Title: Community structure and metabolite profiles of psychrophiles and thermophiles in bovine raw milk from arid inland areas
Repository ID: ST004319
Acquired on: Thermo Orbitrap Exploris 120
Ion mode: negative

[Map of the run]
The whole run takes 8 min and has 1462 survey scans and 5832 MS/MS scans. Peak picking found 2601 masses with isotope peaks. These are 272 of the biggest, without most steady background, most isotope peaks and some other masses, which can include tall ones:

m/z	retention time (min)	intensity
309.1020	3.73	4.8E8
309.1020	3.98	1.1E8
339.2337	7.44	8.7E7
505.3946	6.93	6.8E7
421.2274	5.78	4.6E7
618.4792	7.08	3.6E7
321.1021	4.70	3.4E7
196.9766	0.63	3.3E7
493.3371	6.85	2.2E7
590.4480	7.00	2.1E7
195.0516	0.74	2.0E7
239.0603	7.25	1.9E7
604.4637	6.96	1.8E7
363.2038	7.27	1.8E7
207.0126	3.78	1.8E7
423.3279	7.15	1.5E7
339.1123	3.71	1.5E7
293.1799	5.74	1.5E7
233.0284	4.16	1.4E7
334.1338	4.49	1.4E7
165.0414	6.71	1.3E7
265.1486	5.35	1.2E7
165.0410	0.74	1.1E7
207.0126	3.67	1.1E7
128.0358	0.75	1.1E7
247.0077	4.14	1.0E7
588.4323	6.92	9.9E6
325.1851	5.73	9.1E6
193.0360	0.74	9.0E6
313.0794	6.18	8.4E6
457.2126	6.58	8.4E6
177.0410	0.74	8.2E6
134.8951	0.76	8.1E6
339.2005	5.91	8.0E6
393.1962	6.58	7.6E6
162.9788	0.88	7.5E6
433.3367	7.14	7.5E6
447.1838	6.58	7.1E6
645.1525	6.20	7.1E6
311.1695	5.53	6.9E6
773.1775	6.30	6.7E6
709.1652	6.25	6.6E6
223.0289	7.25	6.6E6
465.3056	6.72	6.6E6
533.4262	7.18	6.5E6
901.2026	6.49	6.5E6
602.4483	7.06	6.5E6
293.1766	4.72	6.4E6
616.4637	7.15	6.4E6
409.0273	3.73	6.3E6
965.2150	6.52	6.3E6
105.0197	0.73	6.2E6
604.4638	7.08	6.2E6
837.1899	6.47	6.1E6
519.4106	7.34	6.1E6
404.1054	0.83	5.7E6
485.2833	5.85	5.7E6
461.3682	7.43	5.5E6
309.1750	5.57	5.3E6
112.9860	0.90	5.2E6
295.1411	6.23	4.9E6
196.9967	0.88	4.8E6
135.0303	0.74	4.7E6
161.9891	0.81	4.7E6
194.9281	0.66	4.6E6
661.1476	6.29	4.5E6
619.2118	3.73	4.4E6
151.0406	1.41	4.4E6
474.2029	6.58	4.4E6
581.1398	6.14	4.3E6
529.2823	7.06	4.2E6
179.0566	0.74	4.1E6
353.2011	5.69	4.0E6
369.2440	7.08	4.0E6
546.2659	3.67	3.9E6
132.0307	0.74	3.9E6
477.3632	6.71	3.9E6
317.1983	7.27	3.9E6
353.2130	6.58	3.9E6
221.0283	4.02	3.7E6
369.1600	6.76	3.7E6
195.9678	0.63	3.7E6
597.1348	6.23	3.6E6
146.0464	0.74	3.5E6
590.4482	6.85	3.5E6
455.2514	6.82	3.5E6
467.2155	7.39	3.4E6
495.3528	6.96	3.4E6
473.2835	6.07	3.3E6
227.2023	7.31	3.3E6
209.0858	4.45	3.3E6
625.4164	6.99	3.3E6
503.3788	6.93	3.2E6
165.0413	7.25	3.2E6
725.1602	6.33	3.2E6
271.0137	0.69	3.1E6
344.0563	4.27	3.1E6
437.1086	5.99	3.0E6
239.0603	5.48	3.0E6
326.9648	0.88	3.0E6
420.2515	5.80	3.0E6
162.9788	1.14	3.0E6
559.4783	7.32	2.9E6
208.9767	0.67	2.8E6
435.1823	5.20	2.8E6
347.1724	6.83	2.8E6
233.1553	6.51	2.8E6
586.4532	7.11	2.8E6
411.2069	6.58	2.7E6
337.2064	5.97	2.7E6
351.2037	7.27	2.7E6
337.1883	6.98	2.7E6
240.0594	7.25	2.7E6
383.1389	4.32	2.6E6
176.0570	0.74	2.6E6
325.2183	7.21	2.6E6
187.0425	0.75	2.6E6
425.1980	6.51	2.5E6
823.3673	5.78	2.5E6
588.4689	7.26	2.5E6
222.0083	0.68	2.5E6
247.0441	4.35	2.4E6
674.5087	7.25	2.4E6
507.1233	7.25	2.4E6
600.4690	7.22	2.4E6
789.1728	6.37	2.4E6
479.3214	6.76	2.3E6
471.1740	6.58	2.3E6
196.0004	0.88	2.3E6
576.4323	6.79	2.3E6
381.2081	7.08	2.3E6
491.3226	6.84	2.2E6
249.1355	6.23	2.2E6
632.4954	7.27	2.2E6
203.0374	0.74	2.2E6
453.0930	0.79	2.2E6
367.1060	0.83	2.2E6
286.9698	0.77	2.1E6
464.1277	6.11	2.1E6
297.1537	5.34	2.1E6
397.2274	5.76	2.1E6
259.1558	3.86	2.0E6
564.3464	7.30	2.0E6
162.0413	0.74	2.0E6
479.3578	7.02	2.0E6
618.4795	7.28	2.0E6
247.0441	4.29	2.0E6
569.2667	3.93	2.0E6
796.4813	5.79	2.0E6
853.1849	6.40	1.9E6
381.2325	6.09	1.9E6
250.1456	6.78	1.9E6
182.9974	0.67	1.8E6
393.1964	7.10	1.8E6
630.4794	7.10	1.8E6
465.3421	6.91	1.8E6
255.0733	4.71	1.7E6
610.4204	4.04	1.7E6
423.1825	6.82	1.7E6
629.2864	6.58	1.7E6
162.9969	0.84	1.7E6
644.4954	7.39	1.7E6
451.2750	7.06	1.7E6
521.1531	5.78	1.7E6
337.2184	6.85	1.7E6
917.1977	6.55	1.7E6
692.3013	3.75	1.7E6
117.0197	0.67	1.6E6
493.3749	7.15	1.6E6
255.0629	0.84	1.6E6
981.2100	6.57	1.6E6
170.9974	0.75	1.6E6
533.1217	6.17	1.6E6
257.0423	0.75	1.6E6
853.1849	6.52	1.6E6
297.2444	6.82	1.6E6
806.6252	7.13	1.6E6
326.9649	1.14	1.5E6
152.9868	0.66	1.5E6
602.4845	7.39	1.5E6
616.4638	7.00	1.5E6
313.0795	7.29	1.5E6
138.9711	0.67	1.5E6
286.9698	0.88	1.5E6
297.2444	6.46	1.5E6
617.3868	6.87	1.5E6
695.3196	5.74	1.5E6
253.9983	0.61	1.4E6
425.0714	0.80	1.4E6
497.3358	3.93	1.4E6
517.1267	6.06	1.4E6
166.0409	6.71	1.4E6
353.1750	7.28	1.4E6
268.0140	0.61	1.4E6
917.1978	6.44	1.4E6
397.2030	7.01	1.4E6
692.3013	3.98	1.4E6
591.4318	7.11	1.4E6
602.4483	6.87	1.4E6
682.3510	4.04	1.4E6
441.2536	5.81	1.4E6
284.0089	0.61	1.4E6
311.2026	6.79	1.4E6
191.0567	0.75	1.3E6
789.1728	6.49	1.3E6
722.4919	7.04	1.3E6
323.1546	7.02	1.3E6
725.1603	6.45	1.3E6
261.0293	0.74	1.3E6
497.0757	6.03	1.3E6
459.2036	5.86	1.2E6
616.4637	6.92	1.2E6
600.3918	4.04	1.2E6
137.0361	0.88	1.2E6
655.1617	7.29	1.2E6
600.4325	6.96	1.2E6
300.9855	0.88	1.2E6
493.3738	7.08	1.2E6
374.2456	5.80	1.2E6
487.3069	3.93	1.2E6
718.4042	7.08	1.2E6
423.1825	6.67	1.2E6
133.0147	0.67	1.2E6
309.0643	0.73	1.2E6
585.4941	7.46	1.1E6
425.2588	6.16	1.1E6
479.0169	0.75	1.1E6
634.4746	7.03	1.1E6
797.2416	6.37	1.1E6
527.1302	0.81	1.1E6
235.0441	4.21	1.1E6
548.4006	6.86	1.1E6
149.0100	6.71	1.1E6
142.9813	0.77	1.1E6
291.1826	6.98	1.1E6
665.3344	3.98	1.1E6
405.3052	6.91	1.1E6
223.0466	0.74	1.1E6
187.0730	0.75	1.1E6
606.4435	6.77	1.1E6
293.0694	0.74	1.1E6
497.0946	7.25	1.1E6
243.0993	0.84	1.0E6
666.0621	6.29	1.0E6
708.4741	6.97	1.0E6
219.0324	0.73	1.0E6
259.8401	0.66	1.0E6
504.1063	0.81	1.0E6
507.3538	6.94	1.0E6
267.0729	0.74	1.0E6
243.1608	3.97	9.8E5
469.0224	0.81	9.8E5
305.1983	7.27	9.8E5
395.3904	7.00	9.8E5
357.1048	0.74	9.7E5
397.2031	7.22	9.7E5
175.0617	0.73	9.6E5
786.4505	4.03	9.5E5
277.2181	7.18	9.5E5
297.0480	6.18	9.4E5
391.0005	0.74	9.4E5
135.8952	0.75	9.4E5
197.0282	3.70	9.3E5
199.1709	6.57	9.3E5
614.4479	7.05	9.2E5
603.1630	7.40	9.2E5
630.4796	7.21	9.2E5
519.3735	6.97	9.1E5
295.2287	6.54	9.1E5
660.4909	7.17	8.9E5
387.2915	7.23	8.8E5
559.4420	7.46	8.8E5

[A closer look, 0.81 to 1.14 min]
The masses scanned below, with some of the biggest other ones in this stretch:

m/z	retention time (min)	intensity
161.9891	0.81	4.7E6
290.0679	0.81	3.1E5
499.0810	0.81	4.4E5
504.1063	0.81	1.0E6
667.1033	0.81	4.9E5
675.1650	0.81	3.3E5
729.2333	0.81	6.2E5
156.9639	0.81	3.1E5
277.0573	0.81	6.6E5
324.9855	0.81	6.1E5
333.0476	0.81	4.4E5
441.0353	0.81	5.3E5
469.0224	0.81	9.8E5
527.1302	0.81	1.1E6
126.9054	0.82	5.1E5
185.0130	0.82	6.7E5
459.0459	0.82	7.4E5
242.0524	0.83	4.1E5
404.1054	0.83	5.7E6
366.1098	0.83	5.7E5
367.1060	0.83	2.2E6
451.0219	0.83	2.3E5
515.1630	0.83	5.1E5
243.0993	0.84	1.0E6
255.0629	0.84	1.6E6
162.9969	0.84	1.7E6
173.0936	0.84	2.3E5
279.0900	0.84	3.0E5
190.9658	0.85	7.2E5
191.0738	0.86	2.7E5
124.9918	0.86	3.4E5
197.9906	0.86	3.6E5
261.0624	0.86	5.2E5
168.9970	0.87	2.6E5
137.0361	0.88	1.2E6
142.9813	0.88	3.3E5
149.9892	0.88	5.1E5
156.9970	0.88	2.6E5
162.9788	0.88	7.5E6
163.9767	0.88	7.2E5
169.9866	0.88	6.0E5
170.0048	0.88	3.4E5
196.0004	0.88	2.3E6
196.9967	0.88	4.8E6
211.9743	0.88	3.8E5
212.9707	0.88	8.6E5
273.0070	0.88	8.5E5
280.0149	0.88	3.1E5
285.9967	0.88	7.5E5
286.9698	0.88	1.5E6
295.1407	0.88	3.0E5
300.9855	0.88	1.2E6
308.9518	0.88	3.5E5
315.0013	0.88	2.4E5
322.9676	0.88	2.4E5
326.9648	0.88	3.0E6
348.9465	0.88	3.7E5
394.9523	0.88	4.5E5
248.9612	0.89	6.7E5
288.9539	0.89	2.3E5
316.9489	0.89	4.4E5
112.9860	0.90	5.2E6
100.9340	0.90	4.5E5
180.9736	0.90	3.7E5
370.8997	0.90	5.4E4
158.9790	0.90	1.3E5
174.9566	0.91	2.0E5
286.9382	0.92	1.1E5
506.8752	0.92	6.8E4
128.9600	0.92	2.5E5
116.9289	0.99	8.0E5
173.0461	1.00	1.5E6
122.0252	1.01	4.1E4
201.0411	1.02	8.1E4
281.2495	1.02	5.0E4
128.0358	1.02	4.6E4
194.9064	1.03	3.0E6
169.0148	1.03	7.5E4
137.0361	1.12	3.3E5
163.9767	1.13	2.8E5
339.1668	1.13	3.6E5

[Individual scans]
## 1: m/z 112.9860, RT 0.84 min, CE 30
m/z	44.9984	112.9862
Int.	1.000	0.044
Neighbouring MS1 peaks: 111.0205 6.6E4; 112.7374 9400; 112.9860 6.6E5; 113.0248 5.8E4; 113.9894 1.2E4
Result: Best ion formula, uncertain: C2F3O2-. Much of the strong signal is not assigned to this ion.

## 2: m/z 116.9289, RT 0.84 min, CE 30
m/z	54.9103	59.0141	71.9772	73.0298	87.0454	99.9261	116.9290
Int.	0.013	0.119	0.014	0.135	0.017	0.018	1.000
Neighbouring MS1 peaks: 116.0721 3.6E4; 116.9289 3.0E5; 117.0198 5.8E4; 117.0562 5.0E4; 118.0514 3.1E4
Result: Not annotated.

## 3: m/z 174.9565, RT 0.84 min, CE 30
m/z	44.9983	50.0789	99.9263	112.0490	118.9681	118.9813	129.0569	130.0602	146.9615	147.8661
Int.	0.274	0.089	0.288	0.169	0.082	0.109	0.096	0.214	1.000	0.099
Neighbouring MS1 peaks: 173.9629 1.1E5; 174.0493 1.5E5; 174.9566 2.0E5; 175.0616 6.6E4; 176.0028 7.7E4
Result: Best ion formula, uncertain: CH5O6P2-. This scan alone may not settle the call. Confidence 0.69.
Ranked candidates for CH6O6P2 [M-H]-:
  Medronic acid, O=P(O)(O)CP(=O)(O)O, p=0.32
  something else, p=0.68
Peak assignments:
  146.9615 H5O5P2- (loss of CO)
  44.9983 CHO2-

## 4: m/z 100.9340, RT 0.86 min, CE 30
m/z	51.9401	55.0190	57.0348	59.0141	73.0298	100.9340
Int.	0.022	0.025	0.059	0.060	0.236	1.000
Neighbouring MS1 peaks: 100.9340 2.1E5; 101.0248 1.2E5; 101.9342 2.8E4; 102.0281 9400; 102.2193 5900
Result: Unassigned.

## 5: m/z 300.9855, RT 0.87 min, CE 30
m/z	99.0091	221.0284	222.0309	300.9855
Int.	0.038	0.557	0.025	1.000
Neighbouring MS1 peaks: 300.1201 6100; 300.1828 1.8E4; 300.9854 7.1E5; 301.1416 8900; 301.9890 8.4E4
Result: C11H9O6S2-; most likely C11H10O6S2 as [M-H]-. No structure assigned. Confidence 0.78.
Peak assignments:
  300.9855 C11H9O6S2- (precursor)
  221.0284 C11H9O3S- (loss of SO3)
  99.0091 C4H3O3-

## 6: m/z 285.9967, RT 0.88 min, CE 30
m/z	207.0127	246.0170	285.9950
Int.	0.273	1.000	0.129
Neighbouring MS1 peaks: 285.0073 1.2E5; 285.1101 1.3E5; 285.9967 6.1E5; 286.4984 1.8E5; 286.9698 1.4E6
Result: Likely multiply charged ion. Another ion of the same compound would help confirm this. Confidence 0.90.

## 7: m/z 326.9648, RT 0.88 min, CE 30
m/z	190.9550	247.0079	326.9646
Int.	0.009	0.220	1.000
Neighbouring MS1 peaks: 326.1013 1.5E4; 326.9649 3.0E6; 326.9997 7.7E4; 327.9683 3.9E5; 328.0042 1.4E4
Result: The ion is C12H7O7S2-. Confidence 0.91.
Peak assignments:
  326.9646 C12H7O7S2- (precursor)
  247.0079 C12H7O4S- (loss of SO3)

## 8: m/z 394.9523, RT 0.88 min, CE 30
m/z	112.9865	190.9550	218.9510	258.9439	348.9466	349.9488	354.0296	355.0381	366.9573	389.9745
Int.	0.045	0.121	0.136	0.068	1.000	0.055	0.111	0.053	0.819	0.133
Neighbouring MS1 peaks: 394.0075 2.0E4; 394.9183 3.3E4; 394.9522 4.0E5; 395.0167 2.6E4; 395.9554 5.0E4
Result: Best ion formula, uncertain: C13H8NaO9S2-. Another ion of the same compound would help confirm this. Confidence 0.89.
Peak assignments:
  366.9573 C12H8NaO8S2- (loss of CO)
  112.9865 C2H2NaO4-

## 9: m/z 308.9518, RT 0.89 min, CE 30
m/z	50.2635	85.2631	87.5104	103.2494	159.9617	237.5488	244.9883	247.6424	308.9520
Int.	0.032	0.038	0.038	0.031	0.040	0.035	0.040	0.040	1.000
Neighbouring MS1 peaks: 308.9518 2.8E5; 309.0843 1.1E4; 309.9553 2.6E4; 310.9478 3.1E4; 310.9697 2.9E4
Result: The ion is C10H6NaO6S2-. Another ion of the same compound would help confirm this.

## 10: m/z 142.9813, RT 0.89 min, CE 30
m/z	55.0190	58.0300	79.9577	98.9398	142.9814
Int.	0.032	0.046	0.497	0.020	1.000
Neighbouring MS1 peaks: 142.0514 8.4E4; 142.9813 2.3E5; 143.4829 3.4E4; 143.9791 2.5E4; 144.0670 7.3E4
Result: C5H3O3S-; most likely C5H4O3S as [M-H]-. No structure assigned. Confidence 0.81.
Peak assignments:
  142.9814 C5H3O3S- (precursor)
  55.0190 C3H3O- (loss of C2O2S)

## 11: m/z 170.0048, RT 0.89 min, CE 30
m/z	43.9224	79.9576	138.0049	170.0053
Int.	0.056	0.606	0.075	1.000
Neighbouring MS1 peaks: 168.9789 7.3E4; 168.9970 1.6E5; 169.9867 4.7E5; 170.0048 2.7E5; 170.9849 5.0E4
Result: Likely multiply charged ion. Another ion of the same compound would help confirm this. Confidence 0.90. The spectrum may be mixed.

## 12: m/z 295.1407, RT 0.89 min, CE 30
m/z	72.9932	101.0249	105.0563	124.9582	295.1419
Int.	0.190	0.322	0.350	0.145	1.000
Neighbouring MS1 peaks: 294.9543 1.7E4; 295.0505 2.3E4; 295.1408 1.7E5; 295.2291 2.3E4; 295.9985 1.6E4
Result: Best ion formula, uncertain: C12H23O8-. Confidence 0.61.
Peak assignments:
  295.1419 C12H23O8- (precursor)
  105.0563 C4H9O3-
  101.0249 C4H5O3-
  72.9932 C2HO3-

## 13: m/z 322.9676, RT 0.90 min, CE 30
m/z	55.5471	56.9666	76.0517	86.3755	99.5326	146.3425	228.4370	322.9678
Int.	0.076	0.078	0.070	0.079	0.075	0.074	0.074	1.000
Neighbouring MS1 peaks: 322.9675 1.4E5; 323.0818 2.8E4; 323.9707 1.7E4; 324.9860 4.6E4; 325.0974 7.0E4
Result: Elutes with scan 5, and together they fit one molecule, C11H10O6S2, as [M-H]- there and [M+Na-2H]- here. That would make the ion C11H8NaO6S2-.

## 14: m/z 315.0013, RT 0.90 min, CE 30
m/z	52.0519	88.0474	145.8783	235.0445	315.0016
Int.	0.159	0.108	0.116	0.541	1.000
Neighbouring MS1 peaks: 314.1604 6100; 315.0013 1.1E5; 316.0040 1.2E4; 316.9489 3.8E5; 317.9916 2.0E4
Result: Best ion formula, uncertain: C12H11O6S2-. Confidence 0.51.
Peak assignments:
  315.0016 C12H11O6S2- (precursor)
  235.0445 C12H11O3S- (loss of SO3)

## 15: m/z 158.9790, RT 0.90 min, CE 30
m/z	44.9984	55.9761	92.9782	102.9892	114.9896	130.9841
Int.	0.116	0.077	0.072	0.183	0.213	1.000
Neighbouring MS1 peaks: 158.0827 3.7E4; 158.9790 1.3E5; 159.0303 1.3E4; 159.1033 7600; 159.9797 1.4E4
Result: Probably not a sample metabolite as such: magnesium adduct ion, MgC3H3O6-. Confidence 0.86.

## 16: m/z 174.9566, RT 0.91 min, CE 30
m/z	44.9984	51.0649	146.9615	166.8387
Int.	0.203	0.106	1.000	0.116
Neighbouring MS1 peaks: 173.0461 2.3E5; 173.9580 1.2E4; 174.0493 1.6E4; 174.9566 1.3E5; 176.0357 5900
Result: Best ion formula, uncertain: CH5O6P2-. This scan alone may not settle the call. Confidence 0.70.
Ranked candidates for CH6O6P2 [M-H]-:
  Medronic acid, O=P(O)(O)CP(=O)(O)O, p=0.32
  something else, p=0.68
Peak assignments:
  146.9615 H5O5P2- (loss of CO)
  44.9984 CHO2-

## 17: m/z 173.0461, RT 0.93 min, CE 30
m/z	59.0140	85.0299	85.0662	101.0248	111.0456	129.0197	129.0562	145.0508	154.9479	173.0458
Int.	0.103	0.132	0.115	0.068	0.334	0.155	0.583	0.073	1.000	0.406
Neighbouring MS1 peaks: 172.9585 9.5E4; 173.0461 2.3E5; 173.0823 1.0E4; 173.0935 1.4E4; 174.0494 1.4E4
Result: C7H9O5-; most likely C7H10O5 as [M-H]-. No structure assigned. Confidence 0.97.
Ranked candidates for C7H10O5 [M-H]-:
  2-Oxoheptanedioic acid, O=C(O)CCCCC(=O)C(=O)O, p=0.30
  C=C(C(=O)O)C(O)CCC(=O)O (in silico), p=0.05
  2-(2-oxoethyl)pentanedioic acid, O=CCC(CCC(=O)O)C(=O)O, p=0.04
  O=C(O)CCC1OC(=O)CC1O (in silico), p=0.03
  something else, p=0.58
Peak assignments:
  173.0458 C7H9O5- (precursor)
  145.0508 C6H9O4- (loss of CO)
  129.0562 C6H9O3- (loss of CO2)
  129.0197 C5H5O4- (loss of C2H4O)
  111.0456 C6H7O2- (loss of CH2O3)
  101.0248 C4H5O3- (loss of C3H4O2)
  85.0662 C5H9O- (loss of C2O4)
  85.0299 C4H5O2- (loss of C3H4O3)
  59.0140 C2H3O2-

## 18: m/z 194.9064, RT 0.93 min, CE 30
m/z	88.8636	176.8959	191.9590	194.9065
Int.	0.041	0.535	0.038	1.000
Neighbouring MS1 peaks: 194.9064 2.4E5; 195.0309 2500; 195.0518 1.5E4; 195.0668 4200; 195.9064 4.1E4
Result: Likely inorganic or metal-containing ion. This scan alone may not settle the call. Confidence 0.78.

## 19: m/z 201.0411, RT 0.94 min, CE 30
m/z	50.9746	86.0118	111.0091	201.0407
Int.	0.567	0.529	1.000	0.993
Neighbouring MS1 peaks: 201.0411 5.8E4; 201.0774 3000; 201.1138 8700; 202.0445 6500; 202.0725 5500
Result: Best ion formula, uncertain: C8H9O6-.

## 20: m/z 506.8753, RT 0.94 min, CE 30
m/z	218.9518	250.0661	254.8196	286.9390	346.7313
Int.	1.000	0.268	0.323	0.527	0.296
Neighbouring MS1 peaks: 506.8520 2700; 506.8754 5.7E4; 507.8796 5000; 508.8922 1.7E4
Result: Likely inorganic or metal-containing ion. Confidence 0.65.

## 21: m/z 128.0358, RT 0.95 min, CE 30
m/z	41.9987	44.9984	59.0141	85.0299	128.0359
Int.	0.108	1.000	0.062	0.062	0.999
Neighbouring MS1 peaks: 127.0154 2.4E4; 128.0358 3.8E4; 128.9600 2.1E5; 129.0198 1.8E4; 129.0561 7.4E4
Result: C5H6NO3-; most likely C5H7NO3 as [M-H]-. No structure assigned. Confidence 0.82.
Ranked candidates for C5H7NO3 [M-H]-:
  dimethadione, CC1(C)OC(=O)N=C1O, p=0.34
  Pyroglutamic acid, O=C1CCC(C(=O)O)N1, p=0.03
  something else, p=0.63
Peak assignments:
  128.0359 C5H6NO3- (precursor)
  85.0299 C4H5O2- (loss of HNCO)
  59.0141 C2H3O2- (loss of C3H3NO)
  44.9984 CHO2- (loss of C4H5NO)
  41.9987 CNO- (loss of C4H6O2)

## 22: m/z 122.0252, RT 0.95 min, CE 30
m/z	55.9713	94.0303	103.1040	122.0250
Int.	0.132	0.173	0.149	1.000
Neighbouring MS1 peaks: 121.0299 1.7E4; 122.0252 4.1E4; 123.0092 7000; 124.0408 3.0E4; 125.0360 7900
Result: C6H4NO2-; most likely C6H5NO2 as [M-H]-. No structure assigned.

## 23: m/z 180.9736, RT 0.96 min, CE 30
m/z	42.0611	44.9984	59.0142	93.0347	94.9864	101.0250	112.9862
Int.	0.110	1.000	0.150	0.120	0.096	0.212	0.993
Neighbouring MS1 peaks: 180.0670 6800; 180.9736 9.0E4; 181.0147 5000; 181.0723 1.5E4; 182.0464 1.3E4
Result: [M-H+HCOONa]- of C2HF3O2, probably Trifluoroacetic acid, O=C(O)C(F)(F)F. Confidence 0.71. Class: Carboxylic acids and derivatives. Another ion of the same compound would help confirm this.
Peak assignments:
  112.9862 C2F3O2- (loss of CHNaO2)
  44.9984 CHO2-

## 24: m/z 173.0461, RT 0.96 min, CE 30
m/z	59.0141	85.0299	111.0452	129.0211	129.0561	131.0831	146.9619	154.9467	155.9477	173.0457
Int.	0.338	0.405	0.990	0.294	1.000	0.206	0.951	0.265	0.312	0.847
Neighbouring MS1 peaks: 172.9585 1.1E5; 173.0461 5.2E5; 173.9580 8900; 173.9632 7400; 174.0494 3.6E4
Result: C7H9O5-; most likely C7H10O5 as [M-H]-. No structure assigned. Confidence 0.93.
Ranked candidates for C7H10O5 [M-H]-:
  2-Oxoheptanedioic acid, O=C(O)CCCCC(=O)C(=O)O, p=0.30
  C=C(C(=O)O)C(O)CCC(=O)O (in silico), p=0.05
  2-(2-oxoethyl)pentanedioic acid, O=CCC(CCC(=O)O)C(=O)O, p=0.04
  O=C(O)CCC1OC(=O)CC1O (in silico), p=0.03
  something else, p=0.58
Peak assignments:
  173.0457 C7H9O5- (precursor)
  129.0561 C6H9O3- (loss of CO2)
  111.0452 C6H7O2- (loss of CH2O3)
  85.0299 C4H5O2- (loss of C3H4O3)
  59.0141 C2H3O2-

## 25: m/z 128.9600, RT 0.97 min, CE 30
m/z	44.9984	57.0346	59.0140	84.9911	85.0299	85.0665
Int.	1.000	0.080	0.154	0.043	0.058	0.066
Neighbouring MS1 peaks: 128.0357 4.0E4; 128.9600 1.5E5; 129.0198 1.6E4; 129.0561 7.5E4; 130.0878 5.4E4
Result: Probably not a sample metabolite as such: salt cluster ion, C2H2O4K-. Confidence 0.97.

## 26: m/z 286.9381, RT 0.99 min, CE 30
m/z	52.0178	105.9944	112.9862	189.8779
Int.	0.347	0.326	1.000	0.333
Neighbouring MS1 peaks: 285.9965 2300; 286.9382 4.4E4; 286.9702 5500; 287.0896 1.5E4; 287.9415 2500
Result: Likely inorganic or metal-containing ion. This scan alone may not settle the call. Confidence 0.78.

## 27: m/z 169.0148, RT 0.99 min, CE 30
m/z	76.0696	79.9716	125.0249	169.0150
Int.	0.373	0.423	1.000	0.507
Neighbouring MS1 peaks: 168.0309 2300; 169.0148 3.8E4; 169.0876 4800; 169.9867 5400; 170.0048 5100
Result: The ion is C7H5O5-. Confidence 1.00.
Peak assignments:
  169.0150 C7H5O5- (precursor)
  125.0249 C6H5O3- (loss of CO2)

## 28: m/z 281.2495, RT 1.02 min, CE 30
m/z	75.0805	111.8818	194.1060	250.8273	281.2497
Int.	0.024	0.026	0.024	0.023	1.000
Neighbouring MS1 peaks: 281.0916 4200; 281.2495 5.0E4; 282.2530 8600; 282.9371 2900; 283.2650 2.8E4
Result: The ion is C18H33O2-.

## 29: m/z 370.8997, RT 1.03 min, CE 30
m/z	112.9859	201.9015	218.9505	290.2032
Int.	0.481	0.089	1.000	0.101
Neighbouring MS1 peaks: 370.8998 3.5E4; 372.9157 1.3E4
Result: Likely inorganic or metal-containing ion. Confidence 0.65.

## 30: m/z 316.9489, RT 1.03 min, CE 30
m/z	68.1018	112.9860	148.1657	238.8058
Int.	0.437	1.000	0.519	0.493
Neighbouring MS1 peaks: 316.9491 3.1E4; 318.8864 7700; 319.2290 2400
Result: Probably not a sample metabolite as such: salt cluster ion, C5H5O10Na4-. This scan alone may not settle the call. Confidence 0.89.

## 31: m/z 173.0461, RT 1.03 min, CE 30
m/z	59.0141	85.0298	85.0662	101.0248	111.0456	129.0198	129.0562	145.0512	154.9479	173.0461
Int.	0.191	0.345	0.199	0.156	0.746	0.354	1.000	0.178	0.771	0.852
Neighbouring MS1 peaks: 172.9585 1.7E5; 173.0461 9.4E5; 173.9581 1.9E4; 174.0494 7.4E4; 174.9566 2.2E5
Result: C7H9O5-; most likely C7H10O5 as [M-H]-. No structure assigned. Confidence 0.99.
Ranked candidates for C7H10O5 [M-H]-:
  2-Oxoheptanedioic acid, O=C(O)CCCCC(=O)C(=O)O, p=0.30
  C=C(C(=O)O)C(O)CCC(=O)O (in silico), p=0.05
  2-(2-oxoethyl)pentanedioic acid, O=CCC(CCC(=O)O)C(=O)O, p=0.04
  O=C(O)CCC1OC(=O)CC1O (in silico), p=0.03
  something else, p=0.58
Peak assignments:
  173.0461 C7H9O5- (precursor)
  145.0512 C6H9O4- (loss of CO)
  129.0562 C6H9O3- (loss of CO2)
  129.0198 C5H5O4- (loss of C2H4O)
  111.0456 C6H7O2- (loss of CH2O3)
  101.0248 C4H5O3- (loss of C3H4O2)
  85.0662 C5H9O- (loss of C2O4)
  85.0298 C4H5O2- (loss of C3H4O3)
  59.0141 C2H3O2-

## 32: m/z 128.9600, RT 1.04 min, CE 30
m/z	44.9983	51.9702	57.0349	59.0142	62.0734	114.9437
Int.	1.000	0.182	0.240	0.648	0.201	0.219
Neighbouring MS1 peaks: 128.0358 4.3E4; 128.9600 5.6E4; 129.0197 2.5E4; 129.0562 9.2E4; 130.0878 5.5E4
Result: Probably not a sample metabolite as such: salt cluster ion, C2H2O4K-. Confidence 0.93. The spectrum may be mixed.

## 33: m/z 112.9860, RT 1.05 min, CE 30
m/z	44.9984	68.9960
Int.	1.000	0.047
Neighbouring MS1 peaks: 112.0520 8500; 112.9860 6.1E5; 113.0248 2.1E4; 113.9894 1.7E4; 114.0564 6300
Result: Comes out with scan 23, and the two masses fit one molecule, C2HF3O2, as [M-H+HCOONa]- there and [M-H]- here. That would make the ion C2F3O2-.

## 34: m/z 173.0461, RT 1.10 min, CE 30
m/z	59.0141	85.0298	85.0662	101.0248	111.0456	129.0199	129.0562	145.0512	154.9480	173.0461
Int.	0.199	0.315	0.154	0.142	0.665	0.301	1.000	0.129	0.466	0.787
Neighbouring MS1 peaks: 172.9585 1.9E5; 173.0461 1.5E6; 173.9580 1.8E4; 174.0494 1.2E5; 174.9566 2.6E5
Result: C7H9O5-; most likely C7H10O5 as [M-H]-. No structure assigned. Confidence 0.99.
Ranked candidates for C7H10O5 [M-H]-:
  2-Oxoheptanedioic acid, O=C(O)CCCCC(=O)C(=O)O, p=0.30
  C=C(C(=O)O)C(O)CCC(=O)O (in silico), p=0.05
  2-(2-oxoethyl)pentanedioic acid, O=CCC(CCC(=O)O)C(=O)O, p=0.04
  O=C(O)CCC1OC(=O)CC1O (in silico), p=0.03
  something else, p=0.58
Peak assignments:
  173.0461 C7H9O5- (precursor)
  145.0512 C6H9O4- (loss of CO)
  129.0562 C6H9O3- (loss of CO2)
  129.0199 C5H5O4- (loss of C2H4O)
  111.0456 C6H7O2- (loss of CH2O3)
  101.0248 C4H5O3- (loss of C3H4O2)
  85.0662 C5H9O- (loss of C2O4)
  85.0298 C4H5O2- (loss of C3H4O3)
  59.0141 C2H3O2-

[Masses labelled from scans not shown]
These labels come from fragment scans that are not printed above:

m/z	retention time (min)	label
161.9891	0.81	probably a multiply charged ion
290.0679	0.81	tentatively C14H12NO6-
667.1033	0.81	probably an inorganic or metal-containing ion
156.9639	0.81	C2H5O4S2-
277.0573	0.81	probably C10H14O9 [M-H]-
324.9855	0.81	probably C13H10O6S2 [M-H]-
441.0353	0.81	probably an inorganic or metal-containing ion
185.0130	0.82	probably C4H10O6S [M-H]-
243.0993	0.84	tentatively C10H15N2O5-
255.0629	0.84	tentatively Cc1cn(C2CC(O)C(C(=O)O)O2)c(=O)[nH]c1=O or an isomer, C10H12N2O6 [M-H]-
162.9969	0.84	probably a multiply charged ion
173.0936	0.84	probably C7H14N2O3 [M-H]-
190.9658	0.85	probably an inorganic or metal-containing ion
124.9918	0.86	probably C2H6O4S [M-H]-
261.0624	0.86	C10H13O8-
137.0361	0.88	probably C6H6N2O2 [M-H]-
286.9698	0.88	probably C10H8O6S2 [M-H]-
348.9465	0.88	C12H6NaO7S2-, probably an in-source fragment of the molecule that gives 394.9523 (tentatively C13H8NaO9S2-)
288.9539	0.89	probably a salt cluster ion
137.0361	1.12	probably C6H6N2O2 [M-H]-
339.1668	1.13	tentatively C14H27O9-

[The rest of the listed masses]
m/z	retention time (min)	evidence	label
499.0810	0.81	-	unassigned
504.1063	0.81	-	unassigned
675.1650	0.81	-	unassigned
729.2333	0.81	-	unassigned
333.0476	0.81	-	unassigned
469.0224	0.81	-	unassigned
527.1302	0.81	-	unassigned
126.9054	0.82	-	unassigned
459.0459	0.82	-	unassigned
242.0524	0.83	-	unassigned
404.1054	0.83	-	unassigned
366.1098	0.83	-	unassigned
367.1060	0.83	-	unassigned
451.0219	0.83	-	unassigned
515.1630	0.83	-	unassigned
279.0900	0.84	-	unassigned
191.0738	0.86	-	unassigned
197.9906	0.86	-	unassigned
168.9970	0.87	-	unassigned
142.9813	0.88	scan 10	probably C5H4O3S [M-H]-
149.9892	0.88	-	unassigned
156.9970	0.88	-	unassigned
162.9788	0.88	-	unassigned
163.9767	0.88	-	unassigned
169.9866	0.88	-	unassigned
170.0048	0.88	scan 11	probably a multiply charged ion
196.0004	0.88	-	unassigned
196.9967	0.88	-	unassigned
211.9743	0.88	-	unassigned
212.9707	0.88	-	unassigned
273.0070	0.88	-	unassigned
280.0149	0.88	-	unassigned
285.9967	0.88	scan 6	probably a multiply charged ion
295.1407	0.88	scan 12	tentatively C12H23O8-
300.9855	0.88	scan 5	probably C11H10O6S2 [M-H]-
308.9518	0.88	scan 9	probably C10H6NaO6S2-
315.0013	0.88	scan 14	tentatively C12H11O6S2-
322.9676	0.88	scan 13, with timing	probably [M+Na-2H]- of the molecule that gives 300.9855 (C11H10O6S2)
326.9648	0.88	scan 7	C12H7O7S2-
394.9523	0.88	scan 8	tentatively C13H8NaO9S2-
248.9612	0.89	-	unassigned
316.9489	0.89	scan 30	probably a salt cluster ion
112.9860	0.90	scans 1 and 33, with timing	probably [M-H]- of the molecule that gives 180.9736 (likely Trifluoroacetic acid), usually a lab contaminant
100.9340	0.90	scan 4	unassigned
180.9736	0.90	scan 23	likely Trifluoroacetic acid, C2HF3O2 [M-H+HCOONa]-, usually a lab contaminant
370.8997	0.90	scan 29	probably an inorganic or metal-containing ion
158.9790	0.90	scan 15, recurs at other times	probably a magnesium adduct ion (perhaps background, or a peak's tail)
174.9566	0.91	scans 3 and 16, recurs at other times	tentatively CH5O6P2- (perhaps background, or a peak's tail)
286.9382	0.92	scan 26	probably an inorganic or metal-containing ion
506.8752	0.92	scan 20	probably an inorganic or metal-containing ion
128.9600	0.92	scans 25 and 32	probably a salt cluster ion
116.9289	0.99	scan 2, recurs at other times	unassigned (perhaps background, or a peak's tail)
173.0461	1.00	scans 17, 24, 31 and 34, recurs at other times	probably C7H10O5 [M-H]- (perhaps background, or a peak's tail)
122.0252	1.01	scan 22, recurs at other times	probably C6H5NO2 [M-H]- (perhaps background, or a peak's tail)
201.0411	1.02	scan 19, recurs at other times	tentatively C8H9O6- (perhaps background, or a peak's tail)
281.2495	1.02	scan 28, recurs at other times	probably C18H33O2- (perhaps background, or a peak's tail)
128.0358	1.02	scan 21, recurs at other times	probably C5H7NO3 [M-H]- (perhaps background, or a peak's tail)
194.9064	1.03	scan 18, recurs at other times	probably an inorganic or metal-containing ion (perhaps background, or a peak's tail)
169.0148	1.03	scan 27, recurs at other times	C7H5O5- (perhaps background, or a peak's tail)
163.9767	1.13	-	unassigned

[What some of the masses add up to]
- At 0.88 min, 2 masses probably come from one molecule, C11H10O6S2: 300.9855 [M-H]- and 322.9676 [M+Na-2H]-.
- At 0.90 min, 2 masses probably come from one molecule, likely Trifluoroacetic acid (C2HF3O2), usually a lab contaminant: 180.9736 [M-H+HCOONa]- and 112.9860 [M-H]-.